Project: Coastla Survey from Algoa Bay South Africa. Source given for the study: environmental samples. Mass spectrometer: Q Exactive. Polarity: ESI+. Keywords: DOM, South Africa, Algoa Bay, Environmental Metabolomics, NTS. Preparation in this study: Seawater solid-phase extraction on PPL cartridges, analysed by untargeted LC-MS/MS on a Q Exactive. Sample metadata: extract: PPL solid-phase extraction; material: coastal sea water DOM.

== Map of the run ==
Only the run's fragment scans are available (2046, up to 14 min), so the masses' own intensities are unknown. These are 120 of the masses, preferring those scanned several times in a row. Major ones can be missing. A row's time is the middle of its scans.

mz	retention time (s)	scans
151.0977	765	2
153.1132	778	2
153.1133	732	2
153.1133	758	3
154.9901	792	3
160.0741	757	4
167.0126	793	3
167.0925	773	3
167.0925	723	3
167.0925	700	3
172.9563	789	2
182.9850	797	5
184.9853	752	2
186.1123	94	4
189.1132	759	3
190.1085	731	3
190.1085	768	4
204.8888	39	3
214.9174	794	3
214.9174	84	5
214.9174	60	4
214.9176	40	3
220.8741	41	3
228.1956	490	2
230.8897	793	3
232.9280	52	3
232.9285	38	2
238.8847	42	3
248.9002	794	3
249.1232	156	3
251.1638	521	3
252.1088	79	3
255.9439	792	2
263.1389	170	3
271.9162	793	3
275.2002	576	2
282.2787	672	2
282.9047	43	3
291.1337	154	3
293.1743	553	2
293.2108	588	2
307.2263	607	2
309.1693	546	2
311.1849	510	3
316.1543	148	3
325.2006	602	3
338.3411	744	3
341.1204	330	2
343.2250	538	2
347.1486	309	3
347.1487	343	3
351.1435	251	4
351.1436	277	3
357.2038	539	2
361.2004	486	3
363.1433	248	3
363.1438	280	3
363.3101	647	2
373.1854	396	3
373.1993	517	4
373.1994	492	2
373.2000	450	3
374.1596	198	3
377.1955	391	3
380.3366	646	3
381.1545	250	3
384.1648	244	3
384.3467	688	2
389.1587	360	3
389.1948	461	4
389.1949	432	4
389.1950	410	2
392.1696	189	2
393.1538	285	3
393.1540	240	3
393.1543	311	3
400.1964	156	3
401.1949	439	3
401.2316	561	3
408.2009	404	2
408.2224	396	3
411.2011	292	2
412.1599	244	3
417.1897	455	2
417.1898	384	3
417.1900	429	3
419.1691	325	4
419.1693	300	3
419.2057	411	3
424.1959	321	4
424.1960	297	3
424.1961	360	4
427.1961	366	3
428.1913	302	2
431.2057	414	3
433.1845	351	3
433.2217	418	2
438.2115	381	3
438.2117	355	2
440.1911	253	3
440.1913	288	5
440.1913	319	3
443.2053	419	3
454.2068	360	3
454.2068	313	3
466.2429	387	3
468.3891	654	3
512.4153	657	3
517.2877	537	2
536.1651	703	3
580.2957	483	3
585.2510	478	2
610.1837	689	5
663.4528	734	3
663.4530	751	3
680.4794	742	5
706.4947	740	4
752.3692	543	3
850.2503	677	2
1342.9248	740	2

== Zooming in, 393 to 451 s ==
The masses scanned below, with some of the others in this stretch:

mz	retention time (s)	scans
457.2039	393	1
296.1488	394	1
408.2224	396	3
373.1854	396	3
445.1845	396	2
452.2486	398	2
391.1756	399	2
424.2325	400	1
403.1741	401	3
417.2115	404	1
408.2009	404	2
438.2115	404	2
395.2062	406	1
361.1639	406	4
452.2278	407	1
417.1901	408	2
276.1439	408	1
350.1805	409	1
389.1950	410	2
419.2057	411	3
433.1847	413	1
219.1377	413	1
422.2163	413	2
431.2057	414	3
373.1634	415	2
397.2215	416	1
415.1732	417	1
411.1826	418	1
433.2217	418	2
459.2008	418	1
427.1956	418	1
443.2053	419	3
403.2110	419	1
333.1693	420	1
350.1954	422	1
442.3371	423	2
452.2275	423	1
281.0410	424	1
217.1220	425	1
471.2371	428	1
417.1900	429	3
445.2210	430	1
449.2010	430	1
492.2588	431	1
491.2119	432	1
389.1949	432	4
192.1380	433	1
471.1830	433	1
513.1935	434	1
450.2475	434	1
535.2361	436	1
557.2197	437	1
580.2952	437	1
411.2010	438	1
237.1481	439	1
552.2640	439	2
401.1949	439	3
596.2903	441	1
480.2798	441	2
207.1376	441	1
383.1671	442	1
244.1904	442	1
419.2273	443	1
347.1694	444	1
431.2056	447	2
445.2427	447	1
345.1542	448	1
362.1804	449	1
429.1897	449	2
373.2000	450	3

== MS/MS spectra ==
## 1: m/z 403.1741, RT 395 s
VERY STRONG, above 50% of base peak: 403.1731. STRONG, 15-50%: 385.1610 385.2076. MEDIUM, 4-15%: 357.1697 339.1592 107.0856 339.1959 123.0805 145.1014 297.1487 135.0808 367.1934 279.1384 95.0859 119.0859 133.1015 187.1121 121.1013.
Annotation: Precursor loses CH2O2 to 357.1697, CH2O2 + H2O to 339.1592. Small ions: 145.1014 C11H13+, 133.1015 C10H13+, 123.0805 C8H11O+, 121.1013 C9H13+, 119.0859 C9H11+, 107.0856 C8H11+, 95.0859 C7H11+. No formula scored well. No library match.

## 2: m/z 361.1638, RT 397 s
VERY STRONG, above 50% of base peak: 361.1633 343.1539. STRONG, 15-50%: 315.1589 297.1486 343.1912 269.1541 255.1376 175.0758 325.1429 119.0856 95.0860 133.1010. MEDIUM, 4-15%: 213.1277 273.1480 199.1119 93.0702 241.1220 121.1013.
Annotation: The ion is C20H25O6+. (p = 1.00).
Annotated peaks: 93.0702: C7H9+; 95.0860: C7H11+; 119.0856: C9H11+; 121.1013: C9H13+; 133.1010: C10H13+; 175.0758: C11H11O2+; 199.1119: C14H15O+; 213.1277: C15H17O+; 241.1220: C16H17O2+; 255.1376: C17H19O2+; 269.1541: C18H21O2+; 297.1486: C19H21O3+; 315.1589: C19H23O4+; 343.1539: C20H23O5+; 361.1633: C20H25O6+ precursor

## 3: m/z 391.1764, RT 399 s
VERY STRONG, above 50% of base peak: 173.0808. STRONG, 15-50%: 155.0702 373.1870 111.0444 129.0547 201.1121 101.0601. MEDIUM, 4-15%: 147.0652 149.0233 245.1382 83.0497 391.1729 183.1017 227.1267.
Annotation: Small ions: 155.0702 C8H11O3+, 149.0233 C8H5O3+, 129.0547 C6H9O3+, 111.0444 C6H7O2+, 101.0601 C5H9O2+, 83.0497 C5H7O+. No formula scored well. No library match.

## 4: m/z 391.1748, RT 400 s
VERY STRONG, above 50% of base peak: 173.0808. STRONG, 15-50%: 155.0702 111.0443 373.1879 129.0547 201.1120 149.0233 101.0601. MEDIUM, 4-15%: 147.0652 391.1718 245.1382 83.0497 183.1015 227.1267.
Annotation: The ion is C21H27O7+. This scan alone may not settle the call. (p = 0.95).
Annotated peaks: 83.0497: C5H7O+; 101.0601: C5H9O2+; 111.0443: C6H7O2+; 129.0547: C6H9O3+; 147.0652: C6H11O4+; 149.0233: C8H5O3+; 155.0702: C8H11O3+; 173.0808: C8H13O4+; 183.1015: C10H15O3+; 201.1120: C10H17O4+; 245.1382: C12H21O5+; 391.1718: C21H27O7+ precursor

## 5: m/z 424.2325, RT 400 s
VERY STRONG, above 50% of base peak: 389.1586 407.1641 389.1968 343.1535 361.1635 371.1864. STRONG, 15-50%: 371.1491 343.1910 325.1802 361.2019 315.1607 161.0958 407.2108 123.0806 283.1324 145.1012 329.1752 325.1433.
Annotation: Ion C22H34NO7+, likely [M+NH4]+ of C22H30O7; structure open. (p = 0.88).
Annotated peaks: 123.0806: C8H11O+; 145.1012: C11H13+; 161.0958: C11H13O+; 325.1433: C20H21O4+; 325.1802: C21H25O3+; 329.1752: C20H25O4+; 343.1910: C21H27O4+; 361.2019: C21H29O5+; 371.1864: C22H27O5+; 389.1968: C22H29O6+

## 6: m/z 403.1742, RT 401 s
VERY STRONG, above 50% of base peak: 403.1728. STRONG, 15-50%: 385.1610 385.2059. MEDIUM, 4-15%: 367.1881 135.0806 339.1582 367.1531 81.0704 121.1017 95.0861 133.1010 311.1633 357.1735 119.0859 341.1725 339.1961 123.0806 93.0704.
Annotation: Precursor loses 2 H2O to 367.1531, CH2O2 + H2O to 339.1582. Small ions: 133.1010 C10H13+, 123.0806 C8H11O+, 121.1017 C9H13+, 119.0859 C9H11+, 95.0861 C7H11+, 93.0704 C7H9+, 81.0704 C6H9+. No formula scored well. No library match.

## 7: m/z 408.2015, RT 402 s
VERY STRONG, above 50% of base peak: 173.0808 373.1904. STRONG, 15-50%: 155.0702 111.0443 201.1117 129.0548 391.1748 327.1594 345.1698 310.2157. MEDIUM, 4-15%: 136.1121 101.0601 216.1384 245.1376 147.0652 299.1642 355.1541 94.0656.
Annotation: Ion C21H30NO7+, likely [M+NH4]+ of C21H26O7; structure open. (p = 0.76).
Annotated peaks: 101.0601: C5H9O2+; 111.0443: C6H7O2+; 129.0548: C6H9O3+; 147.0652: C6H11O4+; 155.0702: C8H11O3+; 173.0808: C8H13O4+; 201.1117: C10H17O4+; 216.1384: C14H18NO+; 299.1642: C19H23O3+; 327.1594: C20H23O4+; 345.1698: C20H25O5+; 355.1541: C21H23O5+; 391.1748: C21H27O7+

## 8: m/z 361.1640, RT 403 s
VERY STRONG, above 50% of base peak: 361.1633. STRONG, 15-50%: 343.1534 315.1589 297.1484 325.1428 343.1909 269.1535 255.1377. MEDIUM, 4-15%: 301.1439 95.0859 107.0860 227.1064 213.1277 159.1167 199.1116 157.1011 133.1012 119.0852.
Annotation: The ion is C20H25O6+. (p = 1.00).
Annotated peaks: 95.0859: C7H11+; 107.0860: C8H11+; 119.0852: C9H11+; 133.1012: C10H13+; 157.1011: C12H13+; 159.1167: C12H15+; 199.1116: C14H15O+; 213.1277: C15H17O+; 227.1064: C15H15O2+; 255.1377: C17H19O2+; 269.1535: C18H21O2+; 297.1484: C19H21O3+; 301.1439: C18H21O4+; 315.1589: C19H23O4+; 361.1633: C20H25O6+ precursor

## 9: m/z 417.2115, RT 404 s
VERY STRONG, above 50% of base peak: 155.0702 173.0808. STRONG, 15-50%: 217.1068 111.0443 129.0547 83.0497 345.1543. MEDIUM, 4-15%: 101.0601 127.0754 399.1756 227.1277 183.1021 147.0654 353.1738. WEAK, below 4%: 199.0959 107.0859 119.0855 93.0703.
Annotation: Ion C20H33O9+, likely [M+H]+ of C20H32O9; structure open. (p = 0.71).
Possible structures for C20H32O9 [M+H]+ (probability): O=C1CCCCC(=O)OCCOCCOC(=O)CCCCC(=O)OCCCCO1 (in silico): 12%; CC1CCOC(=O)CCCCC(=O)OCCOCCOC(=O)CCCCC(=O)O1 (in silico): 3%; none of these: 85%
Annotated peaks: 83.0497: C5H7O+; 101.0601: C5H9O2+; 111.0443: C6H7O2+; 127.0754: C7H11O2+; 129.0547: C6H9O3+; 147.0654: C6H11O4+; 155.0702: C8H11O3+; 173.0808: C8H13O4+; 183.1021: C10H15O3+; 217.1068: C10H17O5+; 227.1277: C12H19O4+; 345.1543: C16H25O8+

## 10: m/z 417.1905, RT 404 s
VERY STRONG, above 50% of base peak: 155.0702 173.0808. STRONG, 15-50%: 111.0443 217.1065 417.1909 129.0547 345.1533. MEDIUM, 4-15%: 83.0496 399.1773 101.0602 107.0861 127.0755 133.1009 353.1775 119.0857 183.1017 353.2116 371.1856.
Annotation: The ion is C23H29O7+. (p = 0.98).
Annotated peaks: 83.0496: C5H7O+; 101.0602: C5H9O2+; 107.0861: C8H11+; 111.0443: C6H7O2+; 119.0857: C9H11+; 127.0755: C7H11O2+; 129.0547: C6H9O3+; 133.1009: C10H13+; 155.0702: C8H11O3+; 173.0808: C8H13O4+; 183.1017: C10H15O3+; 217.1065: C10H17O5+; 371.1856: C22H27O5+; 417.1909: C23H29O7+ precursor

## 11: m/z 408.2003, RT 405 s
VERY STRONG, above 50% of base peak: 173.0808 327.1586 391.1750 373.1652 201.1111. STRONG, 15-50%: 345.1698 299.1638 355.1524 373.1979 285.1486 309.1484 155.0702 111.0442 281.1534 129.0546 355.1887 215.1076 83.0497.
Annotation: Ion C21H30NO7+, likely [M+NH4]+ of C21H26O7; structure open. (p = 0.77).
Annotated peaks: 83.0497: C5H7O+; 111.0442: C6H7O2+; 129.0546: C6H9O3+; 155.0702: C8H11O3+; 173.0808: C8H13O4+; 215.1076: C14H15O2+; 281.1534: C19H21O2+; 285.1486: C18H21O3+; 309.1484: C20H21O3+; 345.1698: C20H25O5+; 373.1652: C21H25O6+; 391.1750: C21H27O7+

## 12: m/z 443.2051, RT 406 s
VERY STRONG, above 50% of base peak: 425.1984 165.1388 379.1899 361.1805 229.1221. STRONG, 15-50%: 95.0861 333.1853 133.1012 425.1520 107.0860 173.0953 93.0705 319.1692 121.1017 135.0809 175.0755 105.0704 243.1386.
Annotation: Ion C25H31O7+, likely [M+H]+ of C25H30O7; structure open. (p = 0.90).
Annotated peaks: 93.0705: C7H9+; 95.0861: C7H11+; 105.0704: C8H9+; 107.0860: C8H11+; 121.1017: C9H13+; 133.1012: C10H13+; 175.0755: C11H11O2+; 229.1221: C15H17O2+; 243.1386: C16H19O2+; 319.1692: C22H23O2+; 333.1853: C23H25O2+; 361.1805: C24H25O3+

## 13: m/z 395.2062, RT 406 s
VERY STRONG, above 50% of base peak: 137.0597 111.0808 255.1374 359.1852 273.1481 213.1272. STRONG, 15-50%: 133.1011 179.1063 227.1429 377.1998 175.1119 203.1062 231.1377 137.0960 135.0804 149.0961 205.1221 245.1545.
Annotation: The ion is C21H31O7+. (p = 0.99).
Annotated peaks: 111.0808: C7H11O+; 133.1011: C10H13+; 137.0597: C8H9O2+; 137.0960: C9H13O+; 149.0961: C10H13O+; 175.1119: C12H15O+; 179.1063: C11H15O2+; 203.1062: C13H15O2+; 205.1221: C13H17O2+; 213.1272: C15H17O+; 227.1429: C16H19O+; 231.1377: C15H19O2+; 245.1545: C16H21O2+; 273.1481: C17H21O3+; 359.1852: C21H27O5+

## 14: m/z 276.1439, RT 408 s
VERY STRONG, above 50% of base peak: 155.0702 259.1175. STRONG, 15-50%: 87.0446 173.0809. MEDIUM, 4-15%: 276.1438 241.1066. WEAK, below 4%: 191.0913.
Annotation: The ion is C12H22NO6+. (p = 1.00).
Annotated peaks: 87.0446: C4H7O2+; 155.0702: C8H11O3+; 173.0809: C8H13O4+; 241.1066: C12H17O5+; 259.1175: C12H19O6+; 276.1438: C12H22NO6+ precursor

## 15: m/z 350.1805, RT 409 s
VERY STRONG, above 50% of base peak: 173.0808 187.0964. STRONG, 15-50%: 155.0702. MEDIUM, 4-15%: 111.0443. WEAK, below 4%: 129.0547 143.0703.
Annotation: Ion C15H28NO8+, likely [M+NH4]+ of C15H24O8; structure open. (p = 0.99).
Annotated peaks: 111.0443: C6H7O2+; 155.0702: C8H11O3+; 173.0808: C8H13O4+; 187.0964: C9H15O4+

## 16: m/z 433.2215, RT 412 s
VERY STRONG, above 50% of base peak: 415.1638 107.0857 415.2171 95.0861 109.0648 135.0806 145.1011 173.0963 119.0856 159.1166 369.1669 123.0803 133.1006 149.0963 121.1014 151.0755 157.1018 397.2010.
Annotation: The ion is C24H33O7+. (p = 0.90).
Annotated peaks: 95.0861: C7H11+; 107.0857: C8H11+; 109.0648: C7H9O+; 119.0856: C9H11+; 121.1014: C9H13+; 123.0803: C8H11O+; 133.1006: C10H13+; 145.1011: C11H13+; 149.0963: C10H13O+; 151.0755: C9H11O2+; 157.1018: C12H13+; 159.1166: C12H15+; 173.0963: C12H13O+; 397.2010: C24H29O5+

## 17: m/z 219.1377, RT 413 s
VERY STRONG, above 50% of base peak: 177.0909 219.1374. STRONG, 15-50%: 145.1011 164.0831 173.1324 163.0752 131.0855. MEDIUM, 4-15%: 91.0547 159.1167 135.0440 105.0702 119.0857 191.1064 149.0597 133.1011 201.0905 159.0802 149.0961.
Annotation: The ion is C14H19O2+. (p = 0.99).
Annotated peaks: 91.0547: C7H7+; 105.0702: C8H9+; 119.0857: C9H11+; 131.0855: C10H11+; 133.1011: C10H13+; 135.0440: C8H7O2+; 145.1011: C11H13+; 149.0597: C9H9O2+; 149.0961: C10H13O+; 159.0802: C11H11O+; 159.1167: C12H15+; 163.0752: C10H11O2+; 164.0831: C10H12O2+•; 173.1324: C13H17+; 177.0909: C11H13O2+; 191.1064: C12H15O2+; 219.1374: C14H19O2+ precursor

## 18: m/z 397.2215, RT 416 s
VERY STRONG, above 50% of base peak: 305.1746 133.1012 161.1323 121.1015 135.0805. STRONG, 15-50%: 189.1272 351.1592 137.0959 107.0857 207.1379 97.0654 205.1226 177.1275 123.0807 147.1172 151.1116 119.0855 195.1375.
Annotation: Ion C21H33O7+, likely [M+H]+ of C21H32O7; structure open. (p = 0.84).
Annotated peaks: 97.0654: C6H9O+; 107.0857: C8H11+; 119.0855: C9H11+; 121.1015: C9H13+; 123.0807: C8H11O+; 133.1012: C10H13+; 137.0959: C9H13O+; 147.1172: C11H15+; 151.1116: C10H15O+; 161.1323: C12H17+; 177.1275: C12H17O+; 189.1272: C13H17O+; 195.1375: C12H19O2+; 205.1226: C13H17O2+; 207.1379: C13H19O2+; 305.1746: C18H25O4+

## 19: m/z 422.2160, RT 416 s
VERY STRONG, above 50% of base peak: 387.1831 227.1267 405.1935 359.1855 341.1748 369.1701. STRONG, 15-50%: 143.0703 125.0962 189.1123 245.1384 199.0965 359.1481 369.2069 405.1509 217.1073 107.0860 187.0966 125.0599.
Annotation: Ion C22H32NO7+, likely [M+NH4]+ of C22H28O7; structure open. This scan alone may not settle the call. (p = 0.90).
Annotated peaks: 107.0860: C8H11+; 125.0599: C7H9O2+; 125.0962: C8H13O+; 143.0703: C7H11O3+; 187.0966: C9H15O4+; 189.1123: C9H17O4+; 199.0965: C10H15O4+; 217.1073: C10H17O5+; 245.1384: C12H21O5+; 341.1748: C21H25O4+; 359.1855: C21H27O5+; 369.1701: C22H25O5+

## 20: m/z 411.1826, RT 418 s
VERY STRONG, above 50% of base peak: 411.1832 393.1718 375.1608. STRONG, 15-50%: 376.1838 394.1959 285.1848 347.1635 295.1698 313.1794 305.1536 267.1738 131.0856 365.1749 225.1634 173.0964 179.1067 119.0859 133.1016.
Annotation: Small ions: 133.1016 C10H13+, 131.0856 C10H11+, 119.0859 C9H11+. No formula scored well. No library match.

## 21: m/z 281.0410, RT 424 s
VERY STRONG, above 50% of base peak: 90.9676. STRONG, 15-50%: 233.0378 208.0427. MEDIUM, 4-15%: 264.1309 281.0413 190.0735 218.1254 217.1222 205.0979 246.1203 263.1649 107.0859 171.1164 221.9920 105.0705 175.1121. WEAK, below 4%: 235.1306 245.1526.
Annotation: Tentatively COc1ccc2c(c1)NC(=O)C21CN=C(SC)S1 or a related isomer (C12H12N2O2S2, [M+H]+). (p = 0.50).
Possible structures for C12H12N2O2S2 [M+H]+ (probability): COc1ccc2c(c1)NC(=O)C21CN=C(SC)S1: 25%; none of these: 75%
Annotated peaks: 90.9676: C2H3S2+; 105.0705: C8H9+; 107.0859: C8H11+; 190.0735: C10H10N2O2+•; 205.0979: C11H13N2O2+; 208.0427: C10H10NO2S+; 233.0378: C11H9N2O2S+; 281.0413: C12H13N2O2S2+ precursor

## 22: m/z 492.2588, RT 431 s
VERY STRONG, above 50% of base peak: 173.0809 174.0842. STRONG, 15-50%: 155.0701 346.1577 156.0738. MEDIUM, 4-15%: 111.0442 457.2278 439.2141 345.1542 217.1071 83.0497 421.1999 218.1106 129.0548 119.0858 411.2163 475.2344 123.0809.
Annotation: Small ions: 155.0701 C8H11O3+, 111.0442 C6H7O2+, 83.0497 C5H7O+. No formula scored well. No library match.

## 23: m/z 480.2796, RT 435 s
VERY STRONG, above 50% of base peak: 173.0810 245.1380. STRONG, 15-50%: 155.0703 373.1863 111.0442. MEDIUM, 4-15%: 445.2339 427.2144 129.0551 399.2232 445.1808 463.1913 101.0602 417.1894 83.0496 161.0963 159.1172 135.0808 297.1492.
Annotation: Tentative composition C22H42NO10+. (p = 0.90).
Annotated peaks: 83.0496: C5H7O+; 101.0602: C5H9O2+; 111.0442: C6H7O2+; 129.0551: C6H9O3+; 155.0703: C8H11O3+; 159.1172: C12H15+; 161.0963: C11H13O+; 173.0810: C8H13O4+; 245.1380: C12H21O5+; 399.2232: C17H35O10+

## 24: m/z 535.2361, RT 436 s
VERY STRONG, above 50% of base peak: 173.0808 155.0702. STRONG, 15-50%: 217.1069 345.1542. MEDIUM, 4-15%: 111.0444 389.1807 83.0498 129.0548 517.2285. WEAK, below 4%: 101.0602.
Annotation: Ion C24H39O13+, likely [M+H]+ of C24H38O13; structure open. (p = 0.90). Class: Carboxylic acids and derivatives.
Possible structures for C24H38O13 [M+H]+ (probability): O=C(O)CCCCC(=O)OCCOCCOC(=O)CCCCC(=O)OCCOC(=O)CCCCC(=O)O (in silico): 10%; none of these: 90%
Annotated peaks: 83.0498: C5H7O+; 111.0444: C6H7O2+; 129.0548: C6H9O3+; 155.0702: C8H11O3+; 173.0808: C8H13O4+; 217.1069: C10H17O5+; 345.1542: C16H25O8+; 389.1807: C18H29O9+; 517.2285: C24H37O12+

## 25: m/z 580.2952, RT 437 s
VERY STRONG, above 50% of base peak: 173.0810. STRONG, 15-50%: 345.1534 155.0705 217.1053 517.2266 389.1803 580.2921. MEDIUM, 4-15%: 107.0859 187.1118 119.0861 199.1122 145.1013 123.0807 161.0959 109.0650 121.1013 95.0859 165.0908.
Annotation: Ion C26H46NO13+, likely [M+NH4]+ of C26H42O13; structure open. This scan alone may not settle the call. (p = 0.76).
Annotated peaks: 95.0859: C7H11+; 107.0859: C8H11+; 109.0650: C7H9O+; 119.0861: C9H11+; 121.1013: C9H13+; 123.0807: C8H11O+; 145.1013: C11H13+; 155.0705: C8H11O3+; 161.0959: C11H13O+; 165.0908: C10H13O2+; 173.0810: C8H13O4+; 187.1118: C13H15O+; 199.1122: C14H15O+; 389.1803: C18H29O9+; 580.2921: C26H46NO13+ precursor

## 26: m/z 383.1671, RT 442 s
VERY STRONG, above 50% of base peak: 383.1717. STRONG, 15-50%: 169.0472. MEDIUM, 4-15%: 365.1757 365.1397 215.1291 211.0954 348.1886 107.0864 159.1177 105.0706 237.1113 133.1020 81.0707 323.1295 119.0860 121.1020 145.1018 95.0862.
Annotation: Small ions: 145.1018 C11H13+, 119.0860 C9H11+, 95.0862 C7H11+. No formula scored well. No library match.

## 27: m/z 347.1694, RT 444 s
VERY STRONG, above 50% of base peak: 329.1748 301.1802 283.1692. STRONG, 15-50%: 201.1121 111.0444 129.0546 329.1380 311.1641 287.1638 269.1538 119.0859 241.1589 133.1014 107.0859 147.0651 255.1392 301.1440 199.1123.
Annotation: Tentative composition C16H27O8+. (p = 0.65).
Annotated peaks: 107.0859: C8H11+; 111.0444: C6H7O2+; 119.0859: C9H11+; 129.0546: C6H9O3+; 133.1014: C10H13+; 147.0651: C6H11O4+; 199.1123: C14H15O+; 201.1121: C10H17O4+

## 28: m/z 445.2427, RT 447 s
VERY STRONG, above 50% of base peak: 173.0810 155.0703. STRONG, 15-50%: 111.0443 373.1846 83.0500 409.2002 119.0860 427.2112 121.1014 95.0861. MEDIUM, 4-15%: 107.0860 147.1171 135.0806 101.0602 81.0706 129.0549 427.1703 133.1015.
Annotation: Tentative composition C22H37O9+. (p = 0.60).
Annotated peaks: 81.0706: C6H9+; 83.0500: C5H7O+; 95.0861: C7H11+; 101.0602: C5H9O2+; 107.0860: C8H11+; 111.0443: C6H7O2+; 119.0860: C9H11+; 121.1014: C9H13+; 129.0549: C6H9O3+; 133.1015: C10H13+; 147.1171: C11H15+; 155.0703: C8H11O3+; 173.0810: C8H13O4+

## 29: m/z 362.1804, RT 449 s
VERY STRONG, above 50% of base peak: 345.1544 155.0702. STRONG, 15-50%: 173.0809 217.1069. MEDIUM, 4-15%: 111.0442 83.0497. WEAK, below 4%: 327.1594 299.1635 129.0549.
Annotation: [M+NH4]+ of C16H24O8; best candidate, uncertain: 1,4,11,14-tetraoxacycloicosane-5,10,15,20-tetrone, O=C1CCCCC(=O)OCCOC(=O)CCCCC(=O)OCCO1. (p = 0.54). Class: Carboxylic acids and derivatives.
Possible structures for C16H24O8 [M+NH4]+ (probability): 1,4,11,14-tetraoxacycloicosane-5,10,15,20-tetrone, O=C1CCCCC(=O)OCCOC(=O)CCCCC(=O)OCCO1: 54%; 1,6,11,16-tetraoxacycloicosane-2,5,12,15-tetrone, O=C1CCC(=O)OCCCCOC(=O)CCC(=O)OCCCCO1: 3%; none of these: 43%
Annotated peaks: 83.0497: C5H7O+; 111.0442: C6H7O2+; 155.0702: C8H11O3+; 173.0809: C8H13O4+; 217.1069: C10H17O5+; 345.1544: C16H25O8+

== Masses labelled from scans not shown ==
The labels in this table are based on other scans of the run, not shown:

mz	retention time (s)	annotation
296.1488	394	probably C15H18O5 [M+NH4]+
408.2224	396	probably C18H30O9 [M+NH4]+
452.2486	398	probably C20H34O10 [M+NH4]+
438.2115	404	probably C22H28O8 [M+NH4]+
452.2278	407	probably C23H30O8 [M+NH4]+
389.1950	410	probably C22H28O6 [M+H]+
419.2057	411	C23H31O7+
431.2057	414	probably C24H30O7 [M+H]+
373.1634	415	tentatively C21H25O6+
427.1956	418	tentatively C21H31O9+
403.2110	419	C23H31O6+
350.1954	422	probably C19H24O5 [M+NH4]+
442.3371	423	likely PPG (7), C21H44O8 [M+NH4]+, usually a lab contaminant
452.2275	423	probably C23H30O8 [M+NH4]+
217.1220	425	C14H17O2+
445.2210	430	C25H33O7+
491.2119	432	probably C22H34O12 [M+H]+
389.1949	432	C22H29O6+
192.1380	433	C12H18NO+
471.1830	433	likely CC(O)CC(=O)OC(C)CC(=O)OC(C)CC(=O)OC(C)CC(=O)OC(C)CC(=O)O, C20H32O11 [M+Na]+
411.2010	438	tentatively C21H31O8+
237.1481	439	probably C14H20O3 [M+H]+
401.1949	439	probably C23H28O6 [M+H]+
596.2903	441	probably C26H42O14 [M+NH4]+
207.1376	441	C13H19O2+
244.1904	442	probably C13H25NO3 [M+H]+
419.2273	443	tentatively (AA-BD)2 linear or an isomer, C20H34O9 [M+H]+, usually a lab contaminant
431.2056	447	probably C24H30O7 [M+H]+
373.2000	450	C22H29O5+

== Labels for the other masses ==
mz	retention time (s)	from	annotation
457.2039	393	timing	probably [M+Na]+ of the molecule that gives 452.2486 (C20H34O10)
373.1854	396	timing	probably [M+H-H2O]+ of the molecule that gives 408.2224 (C18H30O9)
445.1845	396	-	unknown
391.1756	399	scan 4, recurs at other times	probably C21H27O7+ (perhaps background, or a peak's tail)
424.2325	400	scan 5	probably C22H30O7 [M+NH4]+
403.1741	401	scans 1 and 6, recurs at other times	unknown (perhaps background, or a peak's tail)
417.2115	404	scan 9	probably C20H32O9 [M+H]+
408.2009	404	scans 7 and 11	probably C21H26O7 [M+NH4]+
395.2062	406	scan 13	C21H31O7+
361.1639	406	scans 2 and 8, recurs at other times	C20H25O6+ (perhaps background, or a peak's tail)
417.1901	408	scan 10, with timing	probably [M+H-H2O]+ of the molecule that gives 452.2278 (C23H30O8)
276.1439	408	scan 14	C12H22NO6+
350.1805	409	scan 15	probably C15H24O8 [M+NH4]+
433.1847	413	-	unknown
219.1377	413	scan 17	C14H19O2+
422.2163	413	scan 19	probably C22H28O7 [M+NH4]+
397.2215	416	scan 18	probably C21H32O7 [M+H]+
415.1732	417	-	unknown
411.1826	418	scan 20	unknown
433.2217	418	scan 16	C24H33O7+
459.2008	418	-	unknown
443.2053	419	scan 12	probably C25H30O7 [M+H]+
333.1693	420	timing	probably [M+H]+ of the molecule that gives 350.1954 (C19H24O5)
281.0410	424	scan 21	tentatively COc1ccc2c(c1)NC(=O)C21CN=C(SC)S1 or an isomer, C12H12N2O2S2 [M+H]+
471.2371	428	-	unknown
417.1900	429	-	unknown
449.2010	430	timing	probably [M+H]+ of the molecule that gives 471.1830 (C20H32O11)
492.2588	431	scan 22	unknown
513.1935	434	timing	probably [M+Na]+ of the molecule that gives 491.2119 (C22H34O12)
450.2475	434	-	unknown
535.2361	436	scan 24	probably C24H38O13 [M+H]+
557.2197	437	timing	probably [M+Na]+ of the molecule that gives 535.2361 (C24H38O13)
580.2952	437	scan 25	probably C26H42O13 [M+NH4]+
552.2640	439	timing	probably [M+NH4]+ of the molecule that gives 535.2361 (C24H38O13)
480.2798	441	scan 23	tentatively C22H42NO10+
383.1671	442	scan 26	unknown
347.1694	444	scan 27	tentatively C16H27O8+
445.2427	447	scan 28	tentatively C22H37O9+
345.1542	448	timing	probably [M+H]+ of the molecule that gives 362.1804 (C16H24O8), usually a lab contaminant
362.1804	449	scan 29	tentatively 1,4,11,14-tetraoxacycloicosane-5,10,15,20-tetrone, C16H24O8 [M+NH4]+, usually a lab contaminant
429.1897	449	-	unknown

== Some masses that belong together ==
- At 396 s, 2 masses probably come from one molecule, C18H30O9: 408.2224 [M+NH4]+ and 373.1854 [M+H-H2O]+.
- At 398 s, 2 masses probably come from one molecule, C20H34O10: 452.2486 [M+NH4]+ and 457.2039 [M+Na]+.
- At 407 s, 2 masses probably come from one molecule, C23H30O8: 452.2278 [M+NH4]+ and 417.1901 [M+H-H2O]+.
- At 422 s, 2 masses probably come from one molecule, C19H24O5: 350.1954 [M+NH4]+ and 333.1693 [M+H]+.
- At 432 s, 2 masses probably come from one molecule, C22H34O12: 491.2119 [M+H]+ and 513.1935 [M+Na]+.
- At 433 s, 2 masses probably come from one molecule, likely CC(O)CC(=O)OC(C)CC(=O)OC(C)CC(=O)OC(C)CC(=O)OC(C)CC(=O)O (C20H32O11): 471.1830 [M+Na]+ and 449.2010 [M+H]+.
- At 436 s, 3 masses probably come from one molecule, C24H38O13: 535.2361 [M+H]+, 557.2197 [M+Na]+ and 552.2640 [M+NH4]+.
- At 449 s, 2 masses probably come from one molecule, tentatively 1,4,11,14-tetraoxacycloicosane-5,10,15,20-tetrone (C16H24O8), usually a lab contaminant: 362.1804 [M+NH4]+ and 345.1542 [M+H]+.